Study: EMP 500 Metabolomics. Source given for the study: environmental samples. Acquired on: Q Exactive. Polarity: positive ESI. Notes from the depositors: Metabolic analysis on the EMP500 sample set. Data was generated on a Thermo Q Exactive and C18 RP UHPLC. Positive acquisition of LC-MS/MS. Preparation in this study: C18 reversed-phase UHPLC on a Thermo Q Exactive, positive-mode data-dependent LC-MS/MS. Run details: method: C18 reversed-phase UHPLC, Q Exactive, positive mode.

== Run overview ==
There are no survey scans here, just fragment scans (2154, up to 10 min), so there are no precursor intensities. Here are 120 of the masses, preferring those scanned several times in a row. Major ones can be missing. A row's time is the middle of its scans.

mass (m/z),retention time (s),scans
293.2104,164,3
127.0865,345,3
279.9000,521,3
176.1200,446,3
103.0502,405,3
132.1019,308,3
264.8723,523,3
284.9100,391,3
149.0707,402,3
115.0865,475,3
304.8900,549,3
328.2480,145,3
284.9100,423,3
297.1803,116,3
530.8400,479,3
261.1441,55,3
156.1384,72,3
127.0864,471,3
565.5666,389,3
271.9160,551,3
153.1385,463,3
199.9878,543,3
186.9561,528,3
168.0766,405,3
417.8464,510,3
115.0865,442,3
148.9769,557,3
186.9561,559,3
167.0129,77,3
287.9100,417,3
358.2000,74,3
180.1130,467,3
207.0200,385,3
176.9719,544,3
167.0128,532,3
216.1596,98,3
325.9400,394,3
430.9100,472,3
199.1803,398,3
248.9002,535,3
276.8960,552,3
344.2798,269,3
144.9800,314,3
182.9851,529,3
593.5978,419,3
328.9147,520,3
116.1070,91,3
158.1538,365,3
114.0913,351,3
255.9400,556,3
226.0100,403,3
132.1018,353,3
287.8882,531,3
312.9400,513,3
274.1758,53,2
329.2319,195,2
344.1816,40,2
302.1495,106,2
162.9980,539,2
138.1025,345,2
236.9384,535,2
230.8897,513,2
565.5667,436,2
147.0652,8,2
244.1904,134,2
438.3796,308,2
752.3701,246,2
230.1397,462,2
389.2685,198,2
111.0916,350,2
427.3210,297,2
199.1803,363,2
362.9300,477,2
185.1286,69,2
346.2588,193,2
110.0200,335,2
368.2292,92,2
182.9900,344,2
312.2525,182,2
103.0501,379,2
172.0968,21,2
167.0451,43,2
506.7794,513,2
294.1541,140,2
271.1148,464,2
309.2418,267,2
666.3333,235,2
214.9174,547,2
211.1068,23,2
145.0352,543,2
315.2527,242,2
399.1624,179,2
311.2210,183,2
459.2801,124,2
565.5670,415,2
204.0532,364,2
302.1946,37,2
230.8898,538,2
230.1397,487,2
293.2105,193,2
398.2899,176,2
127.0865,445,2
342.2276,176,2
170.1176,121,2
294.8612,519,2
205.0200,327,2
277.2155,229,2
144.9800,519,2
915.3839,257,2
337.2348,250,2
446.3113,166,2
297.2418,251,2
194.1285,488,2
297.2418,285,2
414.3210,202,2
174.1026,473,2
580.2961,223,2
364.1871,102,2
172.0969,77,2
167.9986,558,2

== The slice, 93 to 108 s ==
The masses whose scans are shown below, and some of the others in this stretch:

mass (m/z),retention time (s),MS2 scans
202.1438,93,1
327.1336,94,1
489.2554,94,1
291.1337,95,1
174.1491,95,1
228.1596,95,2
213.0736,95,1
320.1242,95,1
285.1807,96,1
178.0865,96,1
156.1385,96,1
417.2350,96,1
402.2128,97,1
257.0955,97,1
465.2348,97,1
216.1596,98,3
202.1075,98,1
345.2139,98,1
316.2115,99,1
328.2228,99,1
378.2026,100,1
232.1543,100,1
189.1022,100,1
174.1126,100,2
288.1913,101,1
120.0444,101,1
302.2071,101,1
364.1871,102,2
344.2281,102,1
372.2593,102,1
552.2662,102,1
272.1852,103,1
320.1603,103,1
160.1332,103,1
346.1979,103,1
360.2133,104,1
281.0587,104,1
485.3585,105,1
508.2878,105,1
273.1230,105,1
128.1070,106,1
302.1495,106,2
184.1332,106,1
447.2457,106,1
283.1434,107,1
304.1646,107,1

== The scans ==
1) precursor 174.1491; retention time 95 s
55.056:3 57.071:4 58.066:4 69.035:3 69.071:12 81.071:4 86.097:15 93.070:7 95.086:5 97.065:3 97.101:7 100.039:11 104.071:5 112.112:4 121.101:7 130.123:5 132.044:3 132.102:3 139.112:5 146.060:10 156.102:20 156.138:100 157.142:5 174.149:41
Tentatively 9-aminononanoic acid, NCCCCCCCCC(=O)O (C9H19NO2, [M+H]+).
Annotated peaks: 174.149 = C9H20NO2+ (precursor); 156.138 = C9H18NO+ (H2O lost); 139.112 = C9H15O+ (H2O + NH3 lost); 130.123 = C7H16NO+ (C2H4O lost); 121.101 = C9H13+ (2 H2O + NH3 lost); 104.071 = C4H10NO2+ (C5H10 lost); 97.101 = C7H13+ (C2H7NO2 lost); 95.086 = C7H11+; 93.070 = C7H9+; 86.097 = C5H12N+ (C4H8O2 lost); 81.071 = C6H9+
Possible structures for C9H19NO2 [M+H]+ (probability): 9-aminononanoic acid, NCCCCCCCCC(=O)O 65%; not listed 35%

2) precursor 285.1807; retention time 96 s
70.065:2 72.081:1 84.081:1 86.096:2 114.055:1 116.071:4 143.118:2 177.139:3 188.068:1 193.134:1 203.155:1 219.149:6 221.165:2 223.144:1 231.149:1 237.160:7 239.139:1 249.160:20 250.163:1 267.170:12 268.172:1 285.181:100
Likely formula C14H24N2O4 ([M+H]+, ion C14H25N2O4+).
Annotated peaks: 285.181 = C14H25N2O4+ (precursor); 267.170 = C14H23N2O3+ (H2O lost); 249.160 = C14H21N2O2+ (2 H2O lost); 237.160 = C13H21N2O2+ (CH4O2 lost); 231.149 = C14H19N2O+ (3 H2O lost); 223.144 = C12H19N2O2+ (C2H6O2 lost); 221.165 = C13H21N2O+ (CH2O2 + H2O lost); 219.149 = C13H19N2O+; 203.155 = C13H19N2+; 193.134 = C11H17N2O+ (C3H8O3 lost); 177.139 = C11H17N2+ (C3H8O4 lost); 143.118 = C7H15N2O+ (C7H10O3 lost); 116.071 = C5H10NO2+ (C9H15NO2 lost); 114.055 = C5H8NO2+ (C9H17NO2 lost); 86.096 = C5H12N+ (C9H13NO4 lost); 70.065 = C4H8N+
Possible structures for C14H24N2O4 [M+H]+ (probability): CC(C)(C)CCc1cn2c(n1)C(O)C(O)C(O)C2CO 16%; CCCCCCc1cnc(C(O)C(O)C(O)CO)cn1 (in silico) 3%; not listed 81%

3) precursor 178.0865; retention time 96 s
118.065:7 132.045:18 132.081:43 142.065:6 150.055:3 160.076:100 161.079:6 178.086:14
Likely formula C10H11NO2 ([M+H]+, ion C10H12NO2+).
Annotated peaks: 178.086 = C10H12NO2+ (precursor); 160.076 = C10H10NO+ (H2O lost); 142.065 = C10H8N+ (2 H2O lost); 132.081 = C9H10N+ (CH2O2 lost); 132.045 = C8H6NO+ (C2H6O lost); 118.065 = C8H8N+ (C2H4O2 lost)
Possible structures for C10H11NO2 [M+H]+ (probability): 3-(2-hydroxyethyl)-1,3-dihydroindol-2-one, O=C1Nc2ccccc2C1CCO 9%; 3-hydroxy-1,3,4,5-tetrahydro-1-benzazepin-2-one, O=C1Nc2ccccc2CCC1O 8%; 3a-Hydroxyfuroindoline, OC12CCOC1Nc1ccccc12 4%; CC1c2ccccc2NC(=O)C1O (in silico) 3%; not listed 76%

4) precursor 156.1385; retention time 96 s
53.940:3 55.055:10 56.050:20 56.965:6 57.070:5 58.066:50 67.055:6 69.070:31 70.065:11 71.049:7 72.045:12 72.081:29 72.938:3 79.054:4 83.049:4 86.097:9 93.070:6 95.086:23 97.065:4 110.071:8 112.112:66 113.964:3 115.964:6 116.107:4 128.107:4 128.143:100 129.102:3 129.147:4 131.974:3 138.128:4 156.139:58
Elutes with scan 1, and the two masses fit one molecule, C9H19NO2, as [M+H]+ there and [M+H-H2O]+ here. The ion is then C9H18NO+.
Annotated peaks: 156.139 = C9H18NO+ (precursor); 138.128 = C9H16N+ (H2O lost); 128.143 = C8H18N+ (CO lost); 128.107 = C7H14NO+ (C2H4 lost); 112.112 = C7H14N+ (C2H4O lost); 97.065 = C6H9O+ (C3H9N lost); 95.086 = C7H11+ (C2H7NO lost); 93.070 = C7H9+; 86.097 = C5H12N+ (C4H6O lost); 83.049 = C5H7O+ (C4H11N lost); 79.054 = C6H7+; 72.081 = C4H10N+ (C5H8O lost); 72.045 = C3H6NO+ (C6H12 lost); 71.049 = C4H7O+ (C5H11N lost); 70.065 = C4H8N+ (C5H10O lost); 69.070 = C5H9+ (C4H9NO lost); 67.055 = C5H7+ (C4H11NO lost); 58.066 = C3H8N+ (C6H10O lost); 57.070 = C4H9+ (C5H9NO lost); 56.050 = C3H6N+ (C6H12O lost); 55.055 = C4H7+ (C5H11NO lost)

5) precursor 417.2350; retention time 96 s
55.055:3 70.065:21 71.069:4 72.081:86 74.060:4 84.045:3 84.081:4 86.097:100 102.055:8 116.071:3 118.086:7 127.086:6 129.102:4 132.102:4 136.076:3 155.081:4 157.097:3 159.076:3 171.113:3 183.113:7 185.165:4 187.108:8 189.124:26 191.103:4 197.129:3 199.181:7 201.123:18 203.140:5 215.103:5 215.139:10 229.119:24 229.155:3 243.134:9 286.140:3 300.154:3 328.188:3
Likely formula C18H32N4O7 ([M+H]+, ion C18H33N4O7+). Class: Polypeptides.
Annotated peaks: 243.134 = C11H19N2O4+ (C7H14N2O3 lost); 229.119 = C10H17N2O4+ (C8H16N2O3 lost); 215.139 = C10H19N2O3+; 215.103 = C9H15N2O4+; 203.140 = C9H19N2O3+; 201.123 = C9H17N2O3+; 199.181 = C11H23N2O+; 191.103 = C7H15N2O4+; 189.124 = C8H17N2O3+; 187.108 = C8H15N2O3+; 183.113 = C9H15N2O2+; 132.102 = C6H14NO2+; 129.102 = C6H13N2O+; 127.086 = C6H11N2O+; 118.086 = C5H12NO2+; 102.055 = C4H8NO2+; 86.097 = C5H12N+; 84.081 = C5H10N+; 72.081 = C4H10N+; 70.065 = C4H8N+

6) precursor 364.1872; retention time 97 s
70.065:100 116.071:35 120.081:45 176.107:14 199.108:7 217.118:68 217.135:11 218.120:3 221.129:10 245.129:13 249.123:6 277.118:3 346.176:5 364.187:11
Ion formula probably C18H26N3O5+.
Annotated peaks: 364.187 = C18H26N3O5+ (precursor); 346.176 = C18H24N3O4+ (H2O lost); 249.123 = C13H17N2O3+ (C5H9NO2 lost); 245.129 = C14H17N2O2+ (C4H9NO3 lost); 221.129 = C12H17N2O2+ (C6H9NO3 lost); 217.135 = C13H17N2O+ (C5H9NO4 lost); 217.118 = C9H17N2O4+ (C9H9NO lost); 199.108 = C9H15N2O3+ (C9H11NO2 lost); 176.107 = C11H14NO+ (C7H12N2O4 lost); 120.081 = C8H10N+; 116.071 = C5H10NO2+; 70.065 = C4H8N+

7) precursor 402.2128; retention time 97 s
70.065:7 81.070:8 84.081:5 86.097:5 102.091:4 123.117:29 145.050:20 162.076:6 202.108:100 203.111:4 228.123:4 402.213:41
Likely formula C19H31NO8 ([M+H]+, ion C19H32NO8+).
Annotated peaks: 402.213 = C19H32NO8+ (precursor); 202.108 = C9H16NO4+; 162.076 = C6H12NO4+; 145.050 = C6H9O4+; 123.117 = C9H15+; 102.091 = C5H12NO+; 86.097 = C5H12N+; 84.081 = C5H10N+; 81.070 = C6H9+; 70.065 = C4H8N+
Possible structures for C19H31NO8 [M+H]+ (probability): CC1(C)CC(OC(=O)CCC(=O)O)CC(C)(C)N1CCOC(=O)CCC(=O)O (in silico) 22%; not listed 78%

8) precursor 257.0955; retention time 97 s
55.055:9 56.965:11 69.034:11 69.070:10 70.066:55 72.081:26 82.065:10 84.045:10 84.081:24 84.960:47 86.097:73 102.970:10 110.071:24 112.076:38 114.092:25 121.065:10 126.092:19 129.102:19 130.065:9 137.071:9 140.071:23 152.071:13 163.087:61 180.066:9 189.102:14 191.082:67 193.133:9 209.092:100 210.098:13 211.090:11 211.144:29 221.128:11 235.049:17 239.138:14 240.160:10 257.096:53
Composition C11H17N2O3S+; not identified further.
Annotated peaks: 257.096 = C11H17N2O3S+ (precursor); 211.090 = C10H15N2OS+ (CH2O2 lost); 209.092 = C10H13N2O3+ (CH4S lost); 193.133 = C11H17N2O+ (O2S lost); 191.082 = C10H11N2O2+; 189.102 = C11H13N2O+; 180.066 = C9H10NO3+ (C2H7NS lost); 163.087 = C9H11N2O+ (C2H6O2S lost); 152.071 = C8H10NO2+ (C3H7NOS lost); 140.071 = C7H10NO2+ (C4H7NOS lost); 137.071 = C7H9N2O+ (C4H8O2S lost); 130.065 = C9H8N+; 129.102 = C6H13N2O+ (C5H4O2S lost); 126.092 = C7H12NO+ (C4H5NO2S lost); 121.065 = C8H9O+ (C3H8N2O2S lost); 114.092 = C6H12NO+ (C5H5NO2S lost); 112.076 = C6H10NO+ (C5H7NO2S lost); 86.097 = C5H12N+ (C6H5NO3S lost); 84.081 = C5H10N+ (C6H7NO3S lost); 84.045 = C4H6NO+ (C7H11NO2S lost); 82.065 = C5H8N+ (C6H9NO3S lost); 72.081 = C4H10N+ (C7H7NO3S lost); 70.066 = C4H8N+ (C7H9NO3S lost); 69.070 = C5H9+ (C6H8N2O3S lost); 69.034 = C4H5O+ (C7H12N2O2S lost); 55.055 = C4H7+
Possible structures for C11H16N2O3S [M+H]+ (probability): Ozolinone, CN1C(=O)C(N2CCCCC2)SC1=CC(=O)O 41%; not listed 59%

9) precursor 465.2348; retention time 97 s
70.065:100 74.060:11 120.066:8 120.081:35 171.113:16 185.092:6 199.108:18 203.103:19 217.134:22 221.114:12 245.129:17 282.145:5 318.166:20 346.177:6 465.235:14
Likely formula C22H32N4O7 ([M+H]+, ion C22H33N4O7+).
Annotated peaks: 465.235 = C22H33N4O7+ (precursor); 346.177 = C18H24N3O4+ (C4H9NO3 lost); 318.166 = C13H24N3O6+ (C9H9NO lost); 282.145 = C13H20N3O4+ (C9H13NO3 lost); 245.129 = C14H17N2O2+; 221.114 = C8H17N2O5+; 217.134 = C13H17N2O+; 203.103 = C8H15N2O4+; 199.108 = C9H15N2O3+; 185.092 = C8H13N2O3+; 171.113 = C8H15N2O2+; 120.081 = C8H10N+; 120.066 = C4H10NO3+; 74.060 = C3H8NO+; 70.065 = C4H8N+
Possible structures for C22H32N4O7 [M+H]+ (probability): CC(O)C(NC(=O)C(NC(=O)C1CCCN1C(=O)C(N)Cc1ccccc1)C(C)O)C(=O)O (in silico) 21%; not listed 79%

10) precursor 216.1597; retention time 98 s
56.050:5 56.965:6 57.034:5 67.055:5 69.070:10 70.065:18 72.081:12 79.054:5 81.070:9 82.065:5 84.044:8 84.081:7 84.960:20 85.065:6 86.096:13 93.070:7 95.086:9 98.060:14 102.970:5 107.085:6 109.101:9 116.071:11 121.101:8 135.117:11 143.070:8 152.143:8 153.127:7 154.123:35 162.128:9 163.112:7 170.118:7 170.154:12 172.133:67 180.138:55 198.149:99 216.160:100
Likely formula C11H21NO3 ([M+H]+, ion C11H22NO3+).
Annotated peaks: 216.160 = C11H22NO3+ (precursor); 198.149 = C11H20NO2+ (H2O lost); 180.138 = C11H18NO+ (2 H2O lost); 172.133 = C9H18NO2+ (C2H4O lost); 170.154 = C10H20NO+ (CH2O2 lost); 170.118 = C9H16NO2+ (C2H6O lost); 163.112 = C11H15O+ (2 H2O + NH3 lost); 162.128 = C11H16N+ (3 H2O lost); 154.123 = C9H16NO+ (C2H6O2 lost); 153.127 = C10H17O+ (CH5NO2 lost); 152.143 = C10H18N+ (CH2O2 + H2O lost); 143.070 = C7H11O3+ (C4H11N lost); 135.117 = C10H15+; 121.101 = C9H13+; 116.071 = C5H10NO2+ (C6H12O lost); 109.101 = C8H13+ (C3H9NO3 lost); 107.085 = C8H11+; 98.060 = C5H8NO+ (C6H14O2 lost); 95.086 = C7H11+ (C4H11NO3 lost); 93.070 = C7H9+; 86.096 = C5H12N+ (C6H10O3 lost); 85.065 = C5H9O+ (C6H13NO2 lost); 84.081 = C5H10N+ (C6H12O3 lost); 84.044 = C4H6NO+ (C7H16O2 lost); 82.065 = C5H8N+ (C6H14O3 lost); 81.070 = C6H9+ (C5H13NO3 lost); 79.054 = C6H7+; 72.081 = C4H10N+ (C7H12O3 lost); 70.065 = C4H8N+ (C7H14O3 lost); 69.070 = C5H9+ (C6H13NO3 lost); 67.055 = C5H7+ (C6H15NO3 lost); 57.034 = C3H5O+ (C8H17NO2 lost); 56.050 = C3H6N+ (C8H16O3 lost)

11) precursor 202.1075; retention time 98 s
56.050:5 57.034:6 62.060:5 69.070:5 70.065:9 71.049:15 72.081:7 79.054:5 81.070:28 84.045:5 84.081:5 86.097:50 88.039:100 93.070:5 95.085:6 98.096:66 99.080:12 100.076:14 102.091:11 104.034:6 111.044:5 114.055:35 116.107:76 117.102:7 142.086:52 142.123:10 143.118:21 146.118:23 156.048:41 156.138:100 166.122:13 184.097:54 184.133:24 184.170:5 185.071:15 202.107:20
Likely formula C9H15NO4 ([M+H]+, ion C9H16NO4+).
Annotated peaks: 202.107 = C9H16NO4+ (precursor); 184.097 = C9H14NO3+ (H2O lost); 146.118 = C7H16NO2+ (C2O2 lost); 142.086 = C7H12NO2+ (C2H4O2 lost); 116.107 = C6H14NO+ (C3H2O3 lost); 114.055 = C5H8NO2+ (C4H8O2 lost); 111.044 = C6H7O2+ (C3H9NO2 lost); 104.034 = C3H6NO3+ (C6H10O lost); 102.091 = C5H12NO+ (C4H4O3 lost); 100.076 = C5H10NO+ (C4H6O3 lost); 99.080 = C6H11O+ (C3H5NO3 lost); 98.096 = C6H12N+ (C3H4O4 lost); 95.085 = C7H11+ (C2H5NO4 lost); 93.070 = C7H9+ (C2H7NO4 lost); 88.039 = C3H6NO2+ (C6H10O2 lost); 86.097 = C5H12N+ (C4H4O4 lost); 84.081 = C5H10N+ (C4H6O4 lost); 84.045 = C4H6NO+ (C5H10O3 lost); 81.070 = C6H9+ (C3H7NO4 lost); 79.054 = C6H7+ (C3H9NO4 lost); 72.081 = C4H10N+ (C5H6O4 lost); 71.049 = C4H7O+ (C5H9NO3 lost); 70.065 = C4H8N+ (C5H8O4 lost); 69.070 = C5H9+ (C4H7NO4 lost); 62.060 = C2H8NO+ (C7H8O3 lost); 57.034 = C3H5O+ (C6H11NO3 lost); 56.050 = C3H6N+ (C6H10O4 lost)

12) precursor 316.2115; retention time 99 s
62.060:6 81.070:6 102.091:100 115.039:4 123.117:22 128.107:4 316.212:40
Likely formula C16H29NO5 ([M+H]+, ion C16H30NO5+).
Annotated peaks: 316.212 = C16H30NO5+ (precursor); 123.117 = C9H15+ (C7H15NO5 lost); 115.039 = C5H7O3+; 102.091 = C5H12NO+; 81.070 = C6H9+; 62.060 = C2H8NO+
Possible structures for C16H29NO5 [M+H]+ (probability): COC(=O)CCC(=O)OCCN1C(C)(C)CC(O)CC1(C)C 11%; CC1(C)CC(OC(=O)CCCC(=O)O)CC(C)(C)N1CCO (in silico) 3%; COC(=O)CCC(=O)OC1CC(C)(C)N(CCO)C(C)(C)C1 (in silico) 3%; not listed 83%

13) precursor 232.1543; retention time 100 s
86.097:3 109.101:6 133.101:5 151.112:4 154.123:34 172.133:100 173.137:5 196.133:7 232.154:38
Composition C11H22NO4+; not identified further.
Annotated peaks: 232.154 = C11H22NO4+ (precursor); 196.133 = C11H18NO2+ (2 H2O lost); 172.133 = C9H18NO2+ (C2H4O2 lost); 154.123 = C9H16NO+ (C2H6O3 lost); 133.101 = C10H13+; 109.101 = C8H13+ (C3H9NO4 lost)

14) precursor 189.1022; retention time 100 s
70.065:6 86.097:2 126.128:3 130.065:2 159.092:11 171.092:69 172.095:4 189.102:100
Likely formula C11H12N2O ([M+H]+, ion C11H13N2O+).
Annotated peaks: 189.102 = C11H13N2O+ (precursor); 171.092 = C11H11N2+ (H2O lost); 159.092 = C10H11N2+ (CH2O lost); 70.065 = C4H8N+ (C7H5NO lost)

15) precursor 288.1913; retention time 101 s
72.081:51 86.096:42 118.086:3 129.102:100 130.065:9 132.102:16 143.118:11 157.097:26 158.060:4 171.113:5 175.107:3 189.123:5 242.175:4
Likely formula C13H25N3O4 ([M+H]+, ion C13H26N3O4+). Class: Carboxylic acids and derivatives.
Annotated peaks: 189.123 = C8H17N2O3+ (C5H9NO lost); 171.113 = C8H15N2O2+ (C5H11NO2 lost); 157.097 = C7H13N2O2+ (C6H13NO2 lost); 143.118 = C7H15N2O+ (C6H11NO3 lost); 132.102 = C6H14NO2+ (C7H12N2O2 lost); 130.065 = C9H8N+; 129.102 = C6H13N2O+ (C7H13NO3 lost); 86.096 = C5H12N+; 72.081 = C4H10N+
Possible structures for C13H25N3O4 [M+H]+ (probability): Gly-Val-Leu, CC(C)CC(NC(=O)C(NC(=O)CN)C(C)C)C(=O)O 32%; Gly-Val-Ile, CCC(C)C(NC(=O)C(NC(=O)CN)C(C)C)C(=O)O 7%; not listed 61%

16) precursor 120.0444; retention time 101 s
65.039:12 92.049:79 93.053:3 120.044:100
Best structure, with high confidence: 2-Aminobenzoic acid, Nc1ccccc1C(=O)O (C7H7NO2, [M+H-H2O]+).
Annotated peaks: 120.044 = C7H6NO+ (precursor); 92.049 = C6H6N+ (CO lost); 65.039 = C5H5+ (C2HNO lost)
Possible structures for C7H7NO2 [M+H-H2O]+ (probability): 2-Aminobenzoic acid, Nc1ccccc1C(=O)O 94%; not listed 6%

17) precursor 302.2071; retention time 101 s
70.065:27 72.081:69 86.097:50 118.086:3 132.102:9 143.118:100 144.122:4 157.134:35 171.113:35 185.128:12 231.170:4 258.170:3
Likely formula C14H27N3O4 ([M+H]+, ion C14H28N3O4+).
Annotated peaks: 231.170 = C11H23N2O3+ (C3H5NO lost); 185.128 = C9H17N2O2+ (C5H11NO2 lost); 171.113 = C8H15N2O2+ (C6H13NO2 lost); 157.134 = C8H17N2O+ (C6H11NO3 lost); 143.118 = C7H15N2O+ (C7H13NO3 lost); 132.102 = C6H14NO2+ (C8H14N2O2 lost); 86.097 = C5H12N+; 72.081 = C4H10N+; 70.065 = C4H8N+
Possible structures for C14H27N3O4 [M+H]+ (probability): Ala-Val-Ile, CCC(C)C(NC(=O)C(NC(=O)C(C)N)C(C)C)C(=O)O 18%; Ala-Val-Leu, CC(C)CC(NC(=O)C(NC(=O)C(C)N)C(C)C)C(=O)O 12%; not listed 70%

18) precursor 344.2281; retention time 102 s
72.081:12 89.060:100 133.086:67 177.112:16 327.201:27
Best structure, with high confidence: heptaethylene glycol, OCCOCCOCCOCCOCCOCCOCCO (C14H30O8, [M+NH4]+). Class: Organooxygen compounds.
Annotated peaks: 327.201 = C14H31O8+ (NH3 lost); 177.112 = C8H17O4+ from *CCOCCOCCOCCO; 133.086 = C6H13O3+ from *CCOCCOCCO; 89.060 = C4H9O2+ from *CCOCCO
Possible structures for C14H30O8 [M+NH4]+ (probability): heptaethylene glycol, OCCOCCOCCOCCOCCOCCOCCO 95%; not listed 5%

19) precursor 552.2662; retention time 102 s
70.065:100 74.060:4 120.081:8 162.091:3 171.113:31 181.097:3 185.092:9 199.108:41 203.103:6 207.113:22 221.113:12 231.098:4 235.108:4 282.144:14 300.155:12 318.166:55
Likely formula C25H37N5O9 ([M+H]+, ion C25H38N5O9+). Class: Polypeptides.
Annotated peaks: 318.166 = C13H24N3O6+; 300.155 = C13H22N3O5+; 282.144 = C13H20N3O4+; 221.113 = C8H17N2O5+; 207.113 = C11H15N2O2+; 203.103 = C8H15N2O4+; 199.108 = C9H15N2O3+; 185.092 = C8H13N2O3+; 171.113 = C8H15N2O2+; 120.081 = C8H10N+; 70.065 = C4H8N+
Possible structures for C25H37N5O9 [M+H]+ (probability): CC(O)C(NC(=O)C(NC(=O)C1CCCN1C(=O)C(Cc1ccccc1)NC(=O)C(N)CO)C(C)O)C(=O)O (in silico) 20%; not listed 80%

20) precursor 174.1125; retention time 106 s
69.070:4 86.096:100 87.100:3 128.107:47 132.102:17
Tentatively N-acetyl-l-leucine, CC(=O)NC(CC(C)C)C(=O)O or a related isomer (C8H15NO3, [M+H]+). Class: Carboxylic acids and derivatives.
Annotated peaks: 132.102 = C6H14NO2+ (C2H2O lost); 128.107 = C7H14NO+ (CH2O2 lost); 86.096 = C5H12N+ (C3H4O3 lost)

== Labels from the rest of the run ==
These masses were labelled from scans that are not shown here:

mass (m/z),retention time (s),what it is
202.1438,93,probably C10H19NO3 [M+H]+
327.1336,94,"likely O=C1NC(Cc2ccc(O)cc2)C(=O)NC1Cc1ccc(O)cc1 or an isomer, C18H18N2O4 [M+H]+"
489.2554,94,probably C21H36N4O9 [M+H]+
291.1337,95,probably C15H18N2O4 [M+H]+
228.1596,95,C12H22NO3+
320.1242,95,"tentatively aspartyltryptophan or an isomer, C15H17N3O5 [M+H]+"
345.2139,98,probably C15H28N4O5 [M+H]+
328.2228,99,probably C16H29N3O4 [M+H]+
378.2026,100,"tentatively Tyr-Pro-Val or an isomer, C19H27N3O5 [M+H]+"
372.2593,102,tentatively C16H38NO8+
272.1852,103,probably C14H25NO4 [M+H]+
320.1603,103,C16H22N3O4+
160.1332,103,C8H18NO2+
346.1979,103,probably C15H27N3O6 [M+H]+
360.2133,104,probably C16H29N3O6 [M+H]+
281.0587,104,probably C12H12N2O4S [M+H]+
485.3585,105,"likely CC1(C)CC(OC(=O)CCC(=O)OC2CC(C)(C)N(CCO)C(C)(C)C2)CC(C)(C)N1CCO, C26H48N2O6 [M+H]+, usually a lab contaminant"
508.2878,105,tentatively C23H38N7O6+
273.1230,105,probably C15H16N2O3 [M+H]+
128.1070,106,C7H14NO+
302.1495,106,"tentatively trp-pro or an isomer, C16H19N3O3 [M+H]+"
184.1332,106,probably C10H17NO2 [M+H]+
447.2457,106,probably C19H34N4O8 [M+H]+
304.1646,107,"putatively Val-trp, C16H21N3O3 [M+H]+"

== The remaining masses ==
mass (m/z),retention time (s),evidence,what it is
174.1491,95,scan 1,"tentatively 9-aminononanoic acid, C9H19NO2 [M+H]+"
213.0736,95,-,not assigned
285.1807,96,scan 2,probably C14H24N2O4 [M+H]+
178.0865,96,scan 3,probably C10H11NO2 [M+H]+
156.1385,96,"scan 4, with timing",probably [M+H-H2O]+ of the molecule that gives 174.1491 (tentatively 9-aminononanoic acid)
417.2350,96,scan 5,probably C18H32N4O7 [M+H]+
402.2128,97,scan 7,probably C19H31NO8 [M+H]+
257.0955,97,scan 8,C11H17N2O3S+
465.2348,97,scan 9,probably C22H32N4O7 [M+H]+
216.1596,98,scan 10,probably C11H21NO3 [M+H]+
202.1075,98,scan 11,probably C9H15NO4 [M+H]+
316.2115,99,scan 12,probably C16H29NO5 [M+H]+
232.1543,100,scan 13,C11H22NO4+
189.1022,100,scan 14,probably C11H12N2O [M+H]+
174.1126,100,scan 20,"tentatively N-acetyl-l-leucine or an isomer, C8H15NO3 [M+H]+"
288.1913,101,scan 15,probably C13H25N3O4 [M+H]+
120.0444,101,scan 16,"2-Aminobenzoic acid, C7H7NO2 [M+H-H2O]+"
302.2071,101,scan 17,probably C14H27N3O4 [M+H]+
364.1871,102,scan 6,tentatively C18H26N3O5+
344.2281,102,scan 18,"heptaethylene glycol, C14H30O8 [M+NH4]+, usually a lab contaminant"
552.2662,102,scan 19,probably C25H37N5O9 [M+H]+
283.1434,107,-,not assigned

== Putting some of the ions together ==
- At 95 s, 2 masses probably come from one molecule, tentatively 9-aminononanoic acid (C9H19NO2): 174.1491 [M+H]+ and 156.1385 [M+H-H2O]+.